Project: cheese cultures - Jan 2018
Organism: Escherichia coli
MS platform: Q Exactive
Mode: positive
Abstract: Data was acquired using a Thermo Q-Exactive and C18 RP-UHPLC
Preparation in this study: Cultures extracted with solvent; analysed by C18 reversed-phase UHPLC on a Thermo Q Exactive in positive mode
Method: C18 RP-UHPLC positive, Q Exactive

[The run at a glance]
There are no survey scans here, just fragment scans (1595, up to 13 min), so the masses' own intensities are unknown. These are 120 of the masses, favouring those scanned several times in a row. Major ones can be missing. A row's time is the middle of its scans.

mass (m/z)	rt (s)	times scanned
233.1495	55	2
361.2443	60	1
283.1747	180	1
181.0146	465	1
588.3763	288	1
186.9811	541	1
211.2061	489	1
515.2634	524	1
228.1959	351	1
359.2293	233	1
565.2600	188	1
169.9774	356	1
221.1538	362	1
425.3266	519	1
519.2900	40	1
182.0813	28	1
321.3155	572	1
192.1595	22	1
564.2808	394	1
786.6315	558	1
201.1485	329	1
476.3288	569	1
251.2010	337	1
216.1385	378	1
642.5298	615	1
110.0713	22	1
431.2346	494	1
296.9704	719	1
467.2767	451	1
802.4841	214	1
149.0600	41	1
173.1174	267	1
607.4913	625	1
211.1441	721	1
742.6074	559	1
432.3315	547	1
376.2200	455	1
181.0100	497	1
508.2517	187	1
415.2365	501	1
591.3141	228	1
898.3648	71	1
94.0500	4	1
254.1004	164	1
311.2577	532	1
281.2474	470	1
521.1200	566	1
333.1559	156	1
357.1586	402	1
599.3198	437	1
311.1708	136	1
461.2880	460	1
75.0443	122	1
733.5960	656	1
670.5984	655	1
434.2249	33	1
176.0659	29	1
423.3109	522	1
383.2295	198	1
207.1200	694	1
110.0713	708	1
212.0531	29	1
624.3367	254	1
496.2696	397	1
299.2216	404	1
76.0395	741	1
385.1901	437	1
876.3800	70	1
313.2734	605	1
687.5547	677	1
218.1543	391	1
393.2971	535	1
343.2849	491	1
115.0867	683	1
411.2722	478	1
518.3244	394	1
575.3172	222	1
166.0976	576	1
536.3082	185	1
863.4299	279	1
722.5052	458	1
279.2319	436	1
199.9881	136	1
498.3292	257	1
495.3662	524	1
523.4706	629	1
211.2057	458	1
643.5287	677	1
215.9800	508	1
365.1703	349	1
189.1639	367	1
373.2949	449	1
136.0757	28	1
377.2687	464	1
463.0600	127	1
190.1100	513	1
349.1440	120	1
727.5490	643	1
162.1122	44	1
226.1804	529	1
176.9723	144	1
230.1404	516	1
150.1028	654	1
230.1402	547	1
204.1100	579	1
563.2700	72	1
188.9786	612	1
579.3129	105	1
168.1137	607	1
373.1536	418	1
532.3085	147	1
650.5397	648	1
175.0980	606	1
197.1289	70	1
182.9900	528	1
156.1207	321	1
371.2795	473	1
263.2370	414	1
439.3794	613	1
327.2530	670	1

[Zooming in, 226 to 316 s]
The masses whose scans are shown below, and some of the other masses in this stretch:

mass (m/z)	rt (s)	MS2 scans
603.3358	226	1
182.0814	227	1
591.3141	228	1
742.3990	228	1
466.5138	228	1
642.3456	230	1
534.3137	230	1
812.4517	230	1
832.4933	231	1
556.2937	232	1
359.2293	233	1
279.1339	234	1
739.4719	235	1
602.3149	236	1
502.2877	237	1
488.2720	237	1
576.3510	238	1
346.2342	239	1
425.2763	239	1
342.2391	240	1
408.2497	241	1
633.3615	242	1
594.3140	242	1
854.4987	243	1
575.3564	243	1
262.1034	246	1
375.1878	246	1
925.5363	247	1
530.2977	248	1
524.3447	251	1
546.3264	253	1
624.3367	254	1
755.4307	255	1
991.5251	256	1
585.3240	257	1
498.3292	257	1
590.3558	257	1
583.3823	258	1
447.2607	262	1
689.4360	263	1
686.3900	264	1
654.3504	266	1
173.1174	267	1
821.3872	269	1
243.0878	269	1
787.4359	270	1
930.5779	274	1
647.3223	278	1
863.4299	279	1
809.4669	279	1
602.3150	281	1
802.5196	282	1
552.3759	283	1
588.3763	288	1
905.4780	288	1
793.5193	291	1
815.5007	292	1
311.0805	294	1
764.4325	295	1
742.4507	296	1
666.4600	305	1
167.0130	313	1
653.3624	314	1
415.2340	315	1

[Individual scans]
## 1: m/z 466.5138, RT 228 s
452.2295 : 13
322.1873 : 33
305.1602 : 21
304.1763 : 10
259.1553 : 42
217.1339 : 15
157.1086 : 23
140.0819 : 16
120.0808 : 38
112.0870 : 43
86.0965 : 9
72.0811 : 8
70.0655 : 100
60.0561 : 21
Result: Fragments with one fitting formula: 157.1086 C6H13N4O+, 140.0819 C6H10N3O+, 120.0808 C8H10N+, 112.0870 C5H10N3+, 86.0965 C5H12N+, 72.0811 C4H10N+, 70.0655 C4H8N+. Possible markers: 120.0808 (phenylalanine immonium), 70.0655 (proline immonium). Formula: undetermined. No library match.

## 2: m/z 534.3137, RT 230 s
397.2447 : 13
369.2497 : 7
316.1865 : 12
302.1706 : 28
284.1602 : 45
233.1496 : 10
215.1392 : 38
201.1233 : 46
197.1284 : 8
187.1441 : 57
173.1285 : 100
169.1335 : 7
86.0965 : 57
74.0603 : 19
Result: Best ion formula, uncertain: C23H44N5O9+.
Peak formulas, by exact mass:
  m/z 74.0603 C3H8NO+
  m/z 86.0965 C5H12N+
  m/z 169.1335 C9H17N2O+
  m/z 173.1285 C8H17N2O2+
  m/z 187.1441 C9H19N2O2+
  m/z 197.1284 C10H17N2O2+
  m/z 201.1233 C9H17N2O3+
  m/z 215.1392 C10H19N2O3+
  m/z 233.1496 C10H21N2O4+
  m/z 284.1602 C13H22N3O4+
  m/z 302.1706 C13H24N3O5+
  m/z 316.1865 C14H26N3O5+

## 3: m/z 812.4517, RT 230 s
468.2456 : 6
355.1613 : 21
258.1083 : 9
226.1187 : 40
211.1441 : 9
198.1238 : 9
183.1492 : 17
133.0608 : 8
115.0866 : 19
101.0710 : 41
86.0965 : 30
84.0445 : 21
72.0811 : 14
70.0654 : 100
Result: Fragments with one fitting formula: 115.0866 C5H11N2O+, 101.0710 C4H9N2O+, 86.0965 C5H12N+, 84.0445 C4H6NO+, 72.0811 C4H10N+, 70.0654 C4H8N+. Possible markers: 86.0965 (leucine or isoleucine immonium), 84.0445 (glutamate or glutamine fragment), 70.0654 (proline immonium). Formula: undetermined. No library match.

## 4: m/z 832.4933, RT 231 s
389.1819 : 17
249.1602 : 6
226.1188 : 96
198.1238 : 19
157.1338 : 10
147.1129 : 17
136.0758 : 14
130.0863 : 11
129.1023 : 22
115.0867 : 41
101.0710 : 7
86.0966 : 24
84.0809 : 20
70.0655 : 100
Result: Fragments with one fitting formula: 157.1338 C8H17N2O+, 147.1129 C6H15N2O2+, 136.0758 C8H10NO+, 130.0863 C6H12NO2+, 129.1023 C6H13N2O+, 115.0867 C5H11N2O+, 101.0710 C4H9N2O+, 86.0966 C5H12N+, 84.0809 C5H10N+, 70.0655 C4H8N+. Possible markers: 86.0966 (leucine or isoleucine immonium), 84.0809 (lysine or pipecolate immonium), 70.0655 (proline immonium). Formula: undetermined. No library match.

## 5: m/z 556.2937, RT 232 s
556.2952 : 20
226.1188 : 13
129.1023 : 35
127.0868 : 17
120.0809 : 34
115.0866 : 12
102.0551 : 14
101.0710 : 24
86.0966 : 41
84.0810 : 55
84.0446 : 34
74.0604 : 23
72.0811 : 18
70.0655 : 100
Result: Best ion formula, uncertain: C23H43N5NaO9+. Another ion of the same compound would help confirm this.
Peak formulas, by exact mass:
  m/z 70.0655 C4H8N+
  m/z 72.0811 C4H10N+
  m/z 74.0604 C3H8NO+
  m/z 84.0446 C4H6NO+
  m/z 84.0810 C5H10N+
  m/z 86.0966 C5H12N+
  m/z 101.0710 C4H9N2O+
  m/z 102.0551 C4H8NO2+
  m/z 115.0866 C5H11N2O+
  m/z 120.0809 C8H10N+
  m/z 127.0868 C6H11N2O+
  m/z 129.1023 C6H13N2O+
  m/z 226.1188 C10H16N3O3+
  m/z 556.2952 C23H43N5NaO9+ precursor

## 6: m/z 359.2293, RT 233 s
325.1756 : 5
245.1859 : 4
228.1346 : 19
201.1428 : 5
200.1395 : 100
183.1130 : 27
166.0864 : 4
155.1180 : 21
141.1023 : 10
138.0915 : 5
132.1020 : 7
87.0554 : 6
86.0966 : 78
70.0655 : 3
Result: Tentatively Asn-Leu-Ile, CCC(C)C(NC(=O)C(CC(C)C)NC(=O)C(N)CC(N)=O)C(=O)O or a related isomer (C16H30N4O5, [M+H]+). Likely class: Polypeptides.
Peak formulas, by exact mass:
  m/z 86.0966 C5H12N+
  m/z 87.0554 C3H7N2O+
  m/z 132.1020 C6H14NO2+
  m/z 138.0915 C8H12NO+
  m/z 141.1023 C7H13N2O+
  m/z 155.1180 C8H15N2O+
  m/z 166.0864 C9H12NO2+
  m/z 183.1130 C9H15N2O2+
  m/z 200.1395 C9H18N3O2+
  m/z 228.1346 C10H18N3O3+
  m/z 245.1859 C12H25N2O3+

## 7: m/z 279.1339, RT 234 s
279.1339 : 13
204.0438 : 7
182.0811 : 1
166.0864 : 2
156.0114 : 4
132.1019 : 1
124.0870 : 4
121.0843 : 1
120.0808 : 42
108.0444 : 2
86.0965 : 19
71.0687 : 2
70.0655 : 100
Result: Likely prolyltyrosine, O=C(O)C(Cc1ccc(O)cc1)NC(=O)C1CCCN1 or a close isomer (C14H18N2O4, [M+H]+). Likely class: Carboxylic acids and derivatives.
Peak formulas, by exact mass:
  m/z 70.0655 C4H8N+
  m/z 86.0965 C5H12N+
  m/z 120.0808 C8H10N+
  m/z 279.1339 C14H19N2O4+ precursor

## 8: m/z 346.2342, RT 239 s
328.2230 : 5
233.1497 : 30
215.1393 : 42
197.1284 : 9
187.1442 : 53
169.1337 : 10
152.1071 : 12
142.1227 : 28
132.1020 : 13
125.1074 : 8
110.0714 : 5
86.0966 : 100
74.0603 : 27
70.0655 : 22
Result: C16H32N3O5+; most likely C16H31N3O5 as [M+H]+. No structure assigned. Likely class: Polypeptides.
Peak formulas, by exact mass:
  m/z 70.0655 C4H8N+
  m/z 74.0603 C3H8NO+
  m/z 86.0966 C5H12N+
  m/z 110.0714 C5H8N3+
  m/z 125.1074 C7H13N2+
  m/z 132.1020 C6H14NO2+
  m/z 142.1227 C8H16NO+
  m/z 152.1071 C9H14NO+
  m/z 169.1337 C9H17N2O+
  m/z 187.1442 C9H19N2O2+
  m/z 197.1284 C10H17N2O2+
  m/z 215.1393 C10H19N2O3+
  m/z 233.1497 C10H21N2O4+
  m/z 328.2230 C16H30N3O4+ (loss of H2O)
Chance of each structure for C16H31N3O5 [M+H]+:
  Thr-Ile-Ile, CCC(C)C(NC(=O)C(NC(=O)C(N)C(C)O)C(C)CC)C(=O)O: 13%
  Thr-Ile-Leu, CCC(C)C(NC(=O)C(N)C(C)O)C(=O)NC(CC(C)C)C(=O)O: 7%
  Thr-Leu-Ile, CCC(C)C(NC(=O)C(CC(C)C)NC(=O)C(N)C(C)O)C(=O)O: 5%
  something else: 75%

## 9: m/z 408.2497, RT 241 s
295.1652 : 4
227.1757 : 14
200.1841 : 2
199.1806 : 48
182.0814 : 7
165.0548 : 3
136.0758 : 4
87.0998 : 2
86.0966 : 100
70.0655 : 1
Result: Tentatively Ile-Ile-Tyr, CCC(C)C(N)C(=O)NC(C(=O)NC(Cc1ccc(O)cc1)C(=O)O)C(C)CC or a related isomer (C21H33N3O5, [M+H]+). Likely class: Polypeptides.
Peak formulas, by exact mass:
  m/z 86.0966 C5H12N+
  m/z 136.0758 C8H10NO+
  m/z 182.0814 C9H12NO3+
  m/z 199.1806 C11H23N2O+
  m/z 227.1757 C12H23N2O2+
  m/z 295.1652 C15H23N2O4+
Chance of each structure for C21H33N3O5 [M+H]+:
  Ile-Ile-Tyr, CCC(C)C(N)C(=O)NC(C(=O)NC(Cc1ccc(O)cc1)C(=O)O)C(C)CC: 14%
  Ile-Leu-Tyr, CCC(C)C(N)C(=O)NC(CC(C)C)C(=O)NC(Cc1ccc(O)cc1)C(=O)O: 8%
  Leu-Leu-Tyr, CC(C)CC(N)C(=O)NC(CC(C)C)C(=O)NC(Cc1ccc(O)cc1)C(=O)O: 6%
  Leu-Ile-Tyr, CCC(C)C(NC(=O)C(N)CC(C)C)C(=O)NC(Cc1ccc(O)cc1)C(=O)O: 6%
  something else: 66%

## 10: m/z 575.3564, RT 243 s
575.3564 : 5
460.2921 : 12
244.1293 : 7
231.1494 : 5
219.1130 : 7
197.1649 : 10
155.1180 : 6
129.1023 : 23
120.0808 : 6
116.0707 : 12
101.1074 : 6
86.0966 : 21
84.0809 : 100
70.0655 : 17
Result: Fragments with one fitting formula: 155.1180 C8H15N2O+, 129.1023 C6H13N2O+, 120.0808 C8H10N+, 116.0707 C5H10NO2+, 101.1074 C5H13N2+, 86.0966 C5H12N+, 84.0809 C5H10N+, 70.0655 C4H8N+. Possible markers: 86.0966 (leucine or isoleucine immonium), 84.0809 (lysine or pipecolate immonium), 70.0655 (proline immonium). Formula: undetermined. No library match.

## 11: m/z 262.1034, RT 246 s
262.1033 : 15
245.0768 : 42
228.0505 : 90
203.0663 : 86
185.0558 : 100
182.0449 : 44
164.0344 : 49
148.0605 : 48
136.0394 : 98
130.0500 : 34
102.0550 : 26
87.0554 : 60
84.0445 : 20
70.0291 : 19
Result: Likely Asn-Glu, NC(=O)CC(N)C(=O)NC(CCC(=O)O)C(=O)O or a close isomer (C9H15N3O6, [M+H]+). Likely class: Carboxylic acids and derivatives.
Peak formulas, by exact mass:
  m/z 70.0291 C3H4NO+
  m/z 84.0445 C4H6NO+
  m/z 87.0554 C3H7N2O+
  m/z 102.0550 C4H8NO2+
  m/z 130.0500 C5H8NO3+
  m/z 136.0394 C7H6NO2+
  m/z 148.0605 C5H10NO4+
  m/z 164.0344 C8H6NO3+
  m/z 182.0449 C8H8NO4+
  m/z 185.0558 C7H9N2O4+ (loss of C2H7NO2)
  m/z 203.0663 C7H11N2O5+ (loss of C2H5NO)
  m/z 245.0768 C9H13N2O6+ (loss of NH3)
  m/z 262.1033 C9H16N3O6+ precursor

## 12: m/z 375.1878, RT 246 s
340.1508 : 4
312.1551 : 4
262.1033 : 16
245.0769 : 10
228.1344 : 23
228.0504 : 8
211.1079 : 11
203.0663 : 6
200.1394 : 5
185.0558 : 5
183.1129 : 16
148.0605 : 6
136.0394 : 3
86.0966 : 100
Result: C15H27N4O7+; most likely C15H26N4O7 as [M+H]+. No structure assigned. Likely class: Polypeptides.
Peak formulas, by exact mass:
  m/z 86.0966 C5H12N+
  m/z 148.0605 C5H10NO4+
  m/z 183.1129 C9H15N2O2+
  m/z 185.0558 C7H9N2O4+
  m/z 200.1394 C9H18N3O2+
  m/z 203.0663 C7H11N2O5+
  m/z 211.1079 C10H15N2O3+
  m/z 228.0504 C9H10NO6+
  m/z 228.1344 C10H18N3O3+
  m/z 245.0769 C9H13N2O6+
  m/z 262.1033 C9H16N3O6+
  m/z 312.1551 C14H22N3O5+ (loss of CH5NO2)
Chance of each structure for C15H26N4O7 [M+H]+:
  Leu-Asn-Glu, CC(C)CC(N)C(=O)NC(CC(N)=O)C(=O)NC(CCC(=O)O)C(=O)O: 27%
  Ile-Asn-Glu, CCC(C)C(N)C(=O)NC(CC(N)=O)C(=O)NC(CCC(=O)O)C(=O)O: 6%
  something else: 67%

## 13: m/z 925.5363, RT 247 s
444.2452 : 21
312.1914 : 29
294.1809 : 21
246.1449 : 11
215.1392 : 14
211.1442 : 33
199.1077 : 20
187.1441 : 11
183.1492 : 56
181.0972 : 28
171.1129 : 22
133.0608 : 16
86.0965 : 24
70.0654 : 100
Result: Fragments with one fitting formula: 171.1129 C8H15N2O2+, 86.0965 C5H12N+, 70.0654 C4H8N+. Possible markers: 86.0965 (leucine or isoleucine immonium), 70.0654 (proline immonium). Formula: undetermined. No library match.

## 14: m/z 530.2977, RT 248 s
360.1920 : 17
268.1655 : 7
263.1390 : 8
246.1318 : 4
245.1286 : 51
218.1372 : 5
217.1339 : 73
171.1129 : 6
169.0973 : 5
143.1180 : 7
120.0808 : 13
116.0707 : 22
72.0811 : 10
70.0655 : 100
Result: C27H40N5O6+; most likely C27H39N5O6 as [M+H]+. No structure assigned. Likely class: Polypeptides.
Peak formulas, by exact mass:
  m/z 70.0655 C4H8N+
  m/z 72.0811 C4H10N+
  m/z 116.0707 C5H10NO2+
  m/z 120.0808 C8H10N+
  m/z 143.1180 C7H15N2O+
  m/z 169.0973 C8H13N2O2+
  m/z 171.1129 C8H15N2O2+
  m/z 217.1339 C13H17N2O+
  m/z 245.1286 C14H17N2O2+
  m/z 263.1390 C14H19N2O3+
  m/z 268.1655 C13H22N3O3+
  m/z 360.1920 C19H26N3O4+

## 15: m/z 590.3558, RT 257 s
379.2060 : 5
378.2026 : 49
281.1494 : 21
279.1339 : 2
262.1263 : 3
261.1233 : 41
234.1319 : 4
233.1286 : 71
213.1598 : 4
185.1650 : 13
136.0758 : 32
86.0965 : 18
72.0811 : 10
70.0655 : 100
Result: C30H48N5O7+; most likely C30H47N5O7 as [M+H]+. No structure assigned. Likely class: Polypeptides.
Peak formulas, by exact mass:
  m/z 70.0655 C4H8N+
  m/z 72.0811 C4H10N+
  m/z 86.0965 C5H12N+
  m/z 136.0758 C8H10NO+
  m/z 185.1650 C10H21N2O+
  m/z 213.1598 C11H21N2O2+
  m/z 233.1286 C13H17N2O2+
  m/z 261.1233 C14H17N2O3+
  m/z 281.1494 C14H21N2O4+
  m/z 378.2026 C19H28N3O5+

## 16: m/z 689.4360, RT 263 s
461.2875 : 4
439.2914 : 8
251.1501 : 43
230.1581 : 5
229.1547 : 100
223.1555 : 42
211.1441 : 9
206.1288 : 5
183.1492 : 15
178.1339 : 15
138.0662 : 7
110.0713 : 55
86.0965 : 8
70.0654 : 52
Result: Tentatively CC(C)CC(NC(=O)C1CCCN1C(=O)C(CC(C)C)NC(=O)C1CCCN1C(=O)C(CC(C)C)NC(=O)C(N)Cc1cnc[nH]1)C(=O)O or a related isomer (C34H56N8O7, [M+H]+).
Peak formulas, by exact mass:
  m/z 70.0654 C4H8N+
  m/z 86.0965 C5H12N+
  m/z 110.0713 C5H8N3+
  m/z 138.0662 C6H8N3O+
  m/z 178.1339 C10H16N3+
  m/z 183.1492 C10H19N2O+
  m/z 206.1288 C11H16N3O+
  m/z 211.1441 C11H19N2O2+
  m/z 223.1555 C11H19N4O+
  m/z 229.1547 C11H21N2O3+
  m/z 461.2875 C23H37N6O4+
Chance of each structure for C34H56N8O7 [M+H]+:
  CC(C)CC(NC(=O)C1CCCN1C(=O)C(CC(C)C)NC(=O)C1CCCN1C(=O)C(CC(C)C)NC(=O)C(N)Cc1cnc[nH]1)C(=O)O: 31%
  CC(C)CC(N)C(=O)NC(Cc1cnc[nH]1)C(=O)NC(CC(C)C)C(=O)N1CCCC1C(=O)NC(CC(C)C)C(=O)N1CCCC1C(=O)O: 4%
  something else: 65%

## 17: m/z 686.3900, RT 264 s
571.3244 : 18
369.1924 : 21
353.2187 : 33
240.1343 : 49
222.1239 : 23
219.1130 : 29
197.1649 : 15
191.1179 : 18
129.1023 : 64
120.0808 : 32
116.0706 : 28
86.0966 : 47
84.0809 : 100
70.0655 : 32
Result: Fragments with one fitting formula: 129.1023 C6H13N2O+, 120.0808 C8H10N+, 116.0706 C5H10NO2+, 86.0966 C5H12N+, 84.0809 C5H10N+, 70.0655 C4H8N+. Possible markers: 120.0808 (phenylalanine immonium), 86.0966 (leucine or isoleucine immonium), 84.0809 (lysine or pipecolate immonium). Formula: undetermined. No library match.

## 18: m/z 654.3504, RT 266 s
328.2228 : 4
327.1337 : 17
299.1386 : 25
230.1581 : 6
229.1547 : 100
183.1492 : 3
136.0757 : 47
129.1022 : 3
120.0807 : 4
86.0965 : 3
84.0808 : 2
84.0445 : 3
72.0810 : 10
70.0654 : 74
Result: Tentatively CC(C)CC(NC(=O)C1CCCN1C(=O)C(NC(=O)C(Cc1ccc(O)cc1)NC(=O)C(N)Cc1ccc(O)cc1)C(C)C)C(=O)O or a related isomer (C34H47N5O8, [M+H]+). Likely class: Carboxylic acids and derivatives.
Peak formulas, by exact mass:
  m/z 70.0654 C4H8N+
  m/z 72.0810 C4H10N+
  m/z 136.0757 C8H10NO+
  m/z 229.1547 C11H21N2O3+
  m/z 299.1386 C17H19N2O3+
  m/z 327.1337 C18H19N2O4+
  m/z 328.2228 C16H30N3O4+
Chance of each structure for C34H47N5O8 [M+H]+:
  CC(C)CC(NC(=O)C1CCCN1C(=O)C(NC(=O)C(Cc1ccc(O)cc1)NC(=O)C(N)Cc1ccc(O)cc1)C(C)C)C(=O)O: 22%
  CCC(C)C(NC(=O)C1CCCN1C(=O)C(NC(=O)C(Cc1ccc(O)cc1)NC(=O)C(N)Cc1ccc(O)cc1)C(C)C)C(=O)O (in silico): 9%
  something else: 69%

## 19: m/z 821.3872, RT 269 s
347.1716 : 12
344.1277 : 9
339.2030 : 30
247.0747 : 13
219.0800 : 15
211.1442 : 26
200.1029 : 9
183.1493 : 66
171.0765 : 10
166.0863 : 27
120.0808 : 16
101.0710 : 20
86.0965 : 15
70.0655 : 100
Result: Tentatively CCC(C)C(NC(=O)C1CCCN1C(=O)C(CCSC)NC(=O)C(N)CC(=O)O)C(=O)NC(CCC(N)=O)C(=O)NC(C)C(=O)NC(Cc1ccccc1)C(=O)O or a related isomer (C37H56N8O11S, [M+H]+). Likely class: Carboxylic acids and derivatives.
Peak formulas, by exact mass:
  m/z 70.0655 C4H8N+
  m/z 86.0965 C5H12N+
  m/z 101.0710 C4H9N2O+
  m/z 120.0808 C8H10N+
  m/z 171.0765 C7H11N2O3+
  m/z 183.1493 C10H19N2O+
  m/z 200.1029 C8H14N3O3+
Chance of each structure for C37H56N8O11S [M+H]+:
  CCC(C)C(NC(=O)C1CCCN1C(=O)C(CCSC)NC(=O)C(N)CC(=O)O)C(=O)NC(CCC(N)=O)C(=O)NC(C)C(=O)NC(Cc1ccccc1)C(=O)O: 20%
  something else: 80%

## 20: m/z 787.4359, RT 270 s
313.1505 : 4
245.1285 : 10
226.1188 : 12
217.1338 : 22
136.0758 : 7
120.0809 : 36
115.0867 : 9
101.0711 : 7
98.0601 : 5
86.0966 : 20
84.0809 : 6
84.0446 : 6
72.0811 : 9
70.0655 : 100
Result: Best ion formula, uncertain: C38H59N8O10+. Likely class: Polypeptides.
Peak formulas, by exact mass:
  m/z 70.0655 C4H8N+
  m/z 72.0811 C4H10N+
  m/z 84.0446 C4H6NO+
  m/z 84.0809 C5H10N+
  m/z 86.0966 C5H12N+
  m/z 98.0601 C5H8NO+
  m/z 101.0711 C4H9N2O+
  m/z 115.0867 C5H11N2O+
  m/z 120.0809 C8H10N+
  m/z 136.0758 C8H10NO+
  m/z 217.1338 C13H17N2O+
  m/z 226.1188 C10H16N3O3+
  m/z 245.1285 C14H17N2O2+

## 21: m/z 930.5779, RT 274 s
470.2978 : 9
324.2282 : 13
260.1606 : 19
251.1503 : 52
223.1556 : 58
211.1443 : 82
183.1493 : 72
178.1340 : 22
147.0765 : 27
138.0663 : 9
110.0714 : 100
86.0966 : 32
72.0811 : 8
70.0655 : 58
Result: Fragments with one fitting formula: 147.0765 C5H11N2O3+, 138.0663 C6H8N3O+, 110.0714 C5H8N3+, 86.0966 C5H12N+, 72.0811 C4H10N+, 70.0655 C4H8N+. Possible markers: 110.0714 (histidine immonium), 86.0966 (leucine or isoleucine immonium), 70.0655 (proline immonium). Formula: undetermined. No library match.

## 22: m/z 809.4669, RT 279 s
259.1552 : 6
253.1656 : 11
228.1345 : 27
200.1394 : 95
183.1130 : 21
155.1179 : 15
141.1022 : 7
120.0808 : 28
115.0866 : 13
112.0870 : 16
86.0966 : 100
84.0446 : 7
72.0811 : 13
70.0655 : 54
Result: Fragments with one fitting formula: 155.1179 C8H15N2O+, 141.1022 C7H13N2O+, 120.0808 C8H10N+, 115.0866 C5H11N2O+, 112.0870 C5H10N3+, 86.0966 C5H12N+, 84.0446 C4H6NO+, 72.0811 C4H10N+, 70.0655 C4H8N+. Possible markers: 120.0808 (phenylalanine immonium), 86.0966 (leucine or isoleucine immonium), 70.0655 (proline immonium). Formula: undetermined. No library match.

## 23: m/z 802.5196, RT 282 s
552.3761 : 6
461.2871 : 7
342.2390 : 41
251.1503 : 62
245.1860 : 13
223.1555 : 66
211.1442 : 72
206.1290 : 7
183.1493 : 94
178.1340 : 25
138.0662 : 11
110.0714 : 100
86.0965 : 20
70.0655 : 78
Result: Tentatively CC(C)CC(NC(=O)C(CC(C)C)NC(=O)C1CCCN1C(=O)C(CC(C)C)NC(=O)C1CCCN1C(=O)C(CC(C)C)NC(=O)C(N)Cc1cnc[nH]1)C(=O)O or a related isomer (C40H67N9O8, [M+H]+).
Peak formulas, by exact mass:
  m/z 70.0655 C4H8N+
  m/z 86.0965 C5H12N+
  m/z 110.0714 C5H8N3+
  m/z 138.0662 C6H8N3O+
  m/z 178.1340 C10H16N3+
  m/z 183.1493 C10H19N2O+
  m/z 206.1290 C11H16N3O+
  m/z 211.1442 C11H19N2O2+
  m/z 223.1555 C11H19N4O+
  m/z 245.1860 C12H25N2O3+

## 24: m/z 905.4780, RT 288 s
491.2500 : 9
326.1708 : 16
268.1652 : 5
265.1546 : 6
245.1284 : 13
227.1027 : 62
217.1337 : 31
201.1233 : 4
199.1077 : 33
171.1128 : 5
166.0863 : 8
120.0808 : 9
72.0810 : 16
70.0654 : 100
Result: Tentatively CC(NC(=O)C(N)C(C)C)C(=O)N1CCCC1C(=O)NC(Cc1ccccc1)C(=O)N1CCCC1C(=O)NC(CCC(=O)O)C(=O)NC(C(=O)NC(Cc1ccccc1)C(=O)O)C(C)C or a related isomer (C46H64N8O11, [M+H]+). Likely class: Carboxylic acids and derivatives.
Peak formulas, by exact mass:
  m/z 70.0654 C4H8N+
  m/z 72.0810 C4H10N+
  m/z 120.0808 C8H10N+
  m/z 166.0863 C9H12NO2+
  m/z 171.1128 C8H15N2O2+
  m/z 199.1077 C9H15N2O3+
  m/z 217.1337 C13H17N2O+
  m/z 227.1027 C10H15N2O4+
  m/z 245.1284 C14H17N2O2+
  m/z 265.1546 C14H21N2O3+
  m/z 268.1652 C13H22N3O3+
  m/z 326.1708 C15H24N3O5+
Chance of each structure for C46H64N8O11 [M+H]+:
  CC(NC(=O)C(N)C(C)C)C(=O)N1CCCC1C(=O)NC(Cc1ccccc1)C(=O)N1CCCC1C(=O)NC(CCC(=O)O)C(=O)NC(C(=O)NC(Cc1ccccc1)C(=O)O)C(C)C: 33%
  CC(NC(=O)C(NC(=O)C(N)Cc1ccccc1)C(C)C)C(=O)N1CCCC1C(=O)NC(Cc1ccccc1)C(=O)N1CCCC1C(=O)NC(CCC(=O)O)C(=O)NC(C(=O)O)C(C)C: 4%
  something else: 63%

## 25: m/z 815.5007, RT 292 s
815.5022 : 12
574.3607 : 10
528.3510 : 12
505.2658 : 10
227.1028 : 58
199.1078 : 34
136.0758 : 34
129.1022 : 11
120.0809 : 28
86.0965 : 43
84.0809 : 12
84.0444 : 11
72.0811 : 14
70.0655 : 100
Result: C39H68N8NaO9+; most likely C39H68N8O9 as [M+Na]+. No structure assigned. Likely class: Polypeptides. Another ion of the same compound would help confirm this.
Peak formulas, by exact mass:
  m/z 70.0655 C4H8N+
  m/z 72.0811 C4H10N+
  m/z 84.0444 C4H6NO+
  m/z 84.0809 C5H10N+
  m/z 86.0965 C5H12N+
  m/z 120.0809 C8H10N+
  m/z 129.1022 C6H13N2O+
  m/z 136.0758 C8H10NO+
  m/z 199.1078 C9H15N2O3+
  m/z 227.1028 C10H15N2O4+
  m/z 815.5022 C39H68N8NaO9+ precursor

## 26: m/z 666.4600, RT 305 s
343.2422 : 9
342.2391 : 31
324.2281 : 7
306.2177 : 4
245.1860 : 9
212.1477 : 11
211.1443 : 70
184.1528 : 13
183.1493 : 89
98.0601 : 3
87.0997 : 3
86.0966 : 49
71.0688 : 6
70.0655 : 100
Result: Fragments with one fitting formula: 86.0966 C5H12N+, 70.0655 C4H8N+. Possible markers: 86.0966 (leucine or isoleucine immonium), 70.0655 (proline immonium). Formula: undetermined. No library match.

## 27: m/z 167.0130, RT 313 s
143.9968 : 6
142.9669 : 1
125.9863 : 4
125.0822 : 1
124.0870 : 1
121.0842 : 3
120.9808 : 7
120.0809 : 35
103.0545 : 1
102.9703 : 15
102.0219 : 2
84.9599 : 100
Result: Probably not a sample metabolite as such: calcium adduct ion, CaC5H7N2O2+.

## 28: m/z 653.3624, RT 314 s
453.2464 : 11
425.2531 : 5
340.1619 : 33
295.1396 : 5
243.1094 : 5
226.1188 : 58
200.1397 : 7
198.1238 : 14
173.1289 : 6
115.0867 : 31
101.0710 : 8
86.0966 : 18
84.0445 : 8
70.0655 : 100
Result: C29H49N8O9+; most likely C29H48N8O9 as [M+H]+. No structure assigned.
Peak formulas, by exact mass:
  m/z 70.0655 C4H8N+
  m/z 84.0445 C4H6NO+
  m/z 86.0966 C5H12N+
  m/z 101.0710 C4H9N2O+
  m/z 115.0867 C5H11N2O+
  m/z 173.1289 C8H17N2O2+
  m/z 198.1238 C9H16N3O2+
  m/z 200.1397 C9H18N3O2+
  m/z 226.1188 C10H16N3O3+
  m/z 453.2464 C20H33N6O6+

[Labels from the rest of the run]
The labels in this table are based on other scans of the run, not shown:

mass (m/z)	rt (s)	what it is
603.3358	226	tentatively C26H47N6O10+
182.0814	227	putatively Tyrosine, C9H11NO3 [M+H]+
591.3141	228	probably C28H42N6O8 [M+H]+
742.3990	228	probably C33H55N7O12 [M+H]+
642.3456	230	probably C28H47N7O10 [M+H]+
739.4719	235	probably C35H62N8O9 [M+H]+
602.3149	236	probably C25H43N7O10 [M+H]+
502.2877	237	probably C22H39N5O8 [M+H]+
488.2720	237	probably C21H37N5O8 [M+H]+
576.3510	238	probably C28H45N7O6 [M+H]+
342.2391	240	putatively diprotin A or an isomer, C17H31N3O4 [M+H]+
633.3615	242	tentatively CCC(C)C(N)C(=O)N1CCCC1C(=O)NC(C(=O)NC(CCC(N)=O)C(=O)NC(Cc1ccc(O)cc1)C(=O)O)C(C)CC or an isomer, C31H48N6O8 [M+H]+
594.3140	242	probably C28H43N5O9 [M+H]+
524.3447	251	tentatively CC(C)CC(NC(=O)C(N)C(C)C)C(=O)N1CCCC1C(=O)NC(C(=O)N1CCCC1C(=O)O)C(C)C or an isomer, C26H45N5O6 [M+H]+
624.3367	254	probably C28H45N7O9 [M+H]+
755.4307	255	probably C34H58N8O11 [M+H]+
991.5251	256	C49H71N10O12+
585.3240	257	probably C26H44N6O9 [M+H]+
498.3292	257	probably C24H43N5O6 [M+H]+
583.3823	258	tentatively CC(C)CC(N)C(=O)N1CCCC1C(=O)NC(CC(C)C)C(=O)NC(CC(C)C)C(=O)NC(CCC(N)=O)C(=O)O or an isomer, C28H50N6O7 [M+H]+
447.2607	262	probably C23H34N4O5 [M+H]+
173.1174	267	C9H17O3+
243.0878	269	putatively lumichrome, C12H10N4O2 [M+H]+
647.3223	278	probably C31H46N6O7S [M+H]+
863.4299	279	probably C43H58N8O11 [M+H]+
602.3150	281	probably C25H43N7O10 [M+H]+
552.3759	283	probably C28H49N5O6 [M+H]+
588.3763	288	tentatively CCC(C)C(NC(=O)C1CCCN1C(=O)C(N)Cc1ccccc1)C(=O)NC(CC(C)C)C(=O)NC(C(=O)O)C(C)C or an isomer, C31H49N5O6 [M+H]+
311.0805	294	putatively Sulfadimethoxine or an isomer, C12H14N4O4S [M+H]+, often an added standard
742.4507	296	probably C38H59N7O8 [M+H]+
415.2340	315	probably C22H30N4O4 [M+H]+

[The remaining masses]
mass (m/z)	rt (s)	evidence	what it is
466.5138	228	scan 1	not assigned
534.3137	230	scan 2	tentatively C23H44N5O9+
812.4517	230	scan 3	not assigned
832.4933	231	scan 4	not assigned
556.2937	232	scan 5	tentatively C23H43N5NaO9+
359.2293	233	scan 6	tentatively Asn-Leu-Ile or an isomer, C16H30N4O5 [M+H]+
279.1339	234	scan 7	likely prolyltyrosine or an isomer, C14H18N2O4 [M+H]+
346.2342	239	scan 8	probably C16H31N3O5 [M+H]+
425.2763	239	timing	probably [M+NH4]+ of the molecule that gives 408.2497 (tentatively Ile-Ile-Tyr or an isomer)
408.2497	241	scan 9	tentatively Ile-Ile-Tyr or an isomer, C21H33N3O5 [M+H]+
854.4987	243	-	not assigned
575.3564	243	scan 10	not assigned
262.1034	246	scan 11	likely Asn-Glu or an isomer, C9H15N3O6 [M+H]+
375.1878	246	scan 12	probably C15H26N4O7 [M+H]+
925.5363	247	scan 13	not assigned
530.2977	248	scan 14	probably C27H39N5O6 [M+H]+
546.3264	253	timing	probably [M+Na]+ of the molecule that gives 524.3447 (C26H45N5O6)
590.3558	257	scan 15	probably C30H47N5O7 [M+H]+
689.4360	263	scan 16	tentatively CC(C)CC(NC(=O)C1CCCN1C(=O)C(CC(C)C)NC(=O)C1CCCN1C(=O)C(CC(C)C)NC(=O)C(N)Cc1cnc[nH]1)C(=O)O or an isomer, C34H56N8O7 [M+H]+
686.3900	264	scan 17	not assigned
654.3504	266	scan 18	tentatively CC(C)CC(NC(=O)C1CCCN1C(=O)C(NC(=O)C(Cc1ccc(O)cc1)NC(=O)C(N)Cc1ccc(O)cc1)C(C)C)C(=O)O or an isomer, C34H47N5O8 [M+H]+
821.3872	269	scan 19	tentatively CCC(C)C(NC(=O)C1CCCN1C(=O)C(CCSC)NC(=O)C(N)CC(=O)O)C(=O)NC(CCC(N)=O)C(=O)NC(C)C(=O)NC(Cc1ccccc1)C(=O)O or an isomer, C37H56N8O11S [M+H]+
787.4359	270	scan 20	tentatively C38H59N8O10+
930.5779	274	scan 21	not assigned
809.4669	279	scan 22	not assigned
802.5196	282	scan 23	tentatively CC(C)CC(NC(=O)C(CC(C)C)NC(=O)C1CCCN1C(=O)C(CC(C)C)NC(=O)C1CCCN1C(=O)C(CC(C)C)NC(=O)C(N)Cc1cnc[nH]1)C(=O)O or an isomer, C40H67N9O8 [M+H]+
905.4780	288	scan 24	tentatively CC(NC(=O)C(N)C(C)C)C(=O)N1CCCC1C(=O)NC(Cc1ccccc1)C(=O)N1CCCC1C(=O)NC(CCC(=O)O)C(=O)NC(C(=O)NC(Cc1ccccc1)C(=O)O)C(C)C or an isomer, C46H64N8O11 [M+H]+
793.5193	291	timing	probably [M+H]+ of the molecule that gives 815.5007 (C39H68N8O9)
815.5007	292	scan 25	probably C39H68N8O9 [M+Na]+
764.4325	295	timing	probably [M+Na]+ of the molecule that gives 742.4507 (C38H59N7O8)
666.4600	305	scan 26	not assigned
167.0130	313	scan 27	probably a calcium adduct ion
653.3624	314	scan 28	probably C29H48N8O9 [M+H]+

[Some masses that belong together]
- At 241 s, 2 masses probably come from one molecule, tentatively Ile-Ile-Tyr or an isomer (C21H33N3O5): 408.2497 [M+H]+ and 425.2763 [M+NH4]+.
- At 251 s, 2 masses probably come from one molecule, tentatively CC(C)CC(NC(=O)C(N)C(C)C)C(=O)N1CCCC1C(=O)NC(C(=O)N1CCCC1C(=O)O)C(C)C or an isomer (C26H45N5O6): 524.3447 [M+H]+ and 546.3264 [M+Na]+.
- At 292 s, 2 masses probably come from one molecule, C39H68N8O9: 815.5007 [M+Na]+ and 793.5193 [M+H]+.
- At 296 s, 2 masses probably come from one molecule, C38H59N7O8: 742.4507 [M+H]+ and 764.4325 [M+Na]+.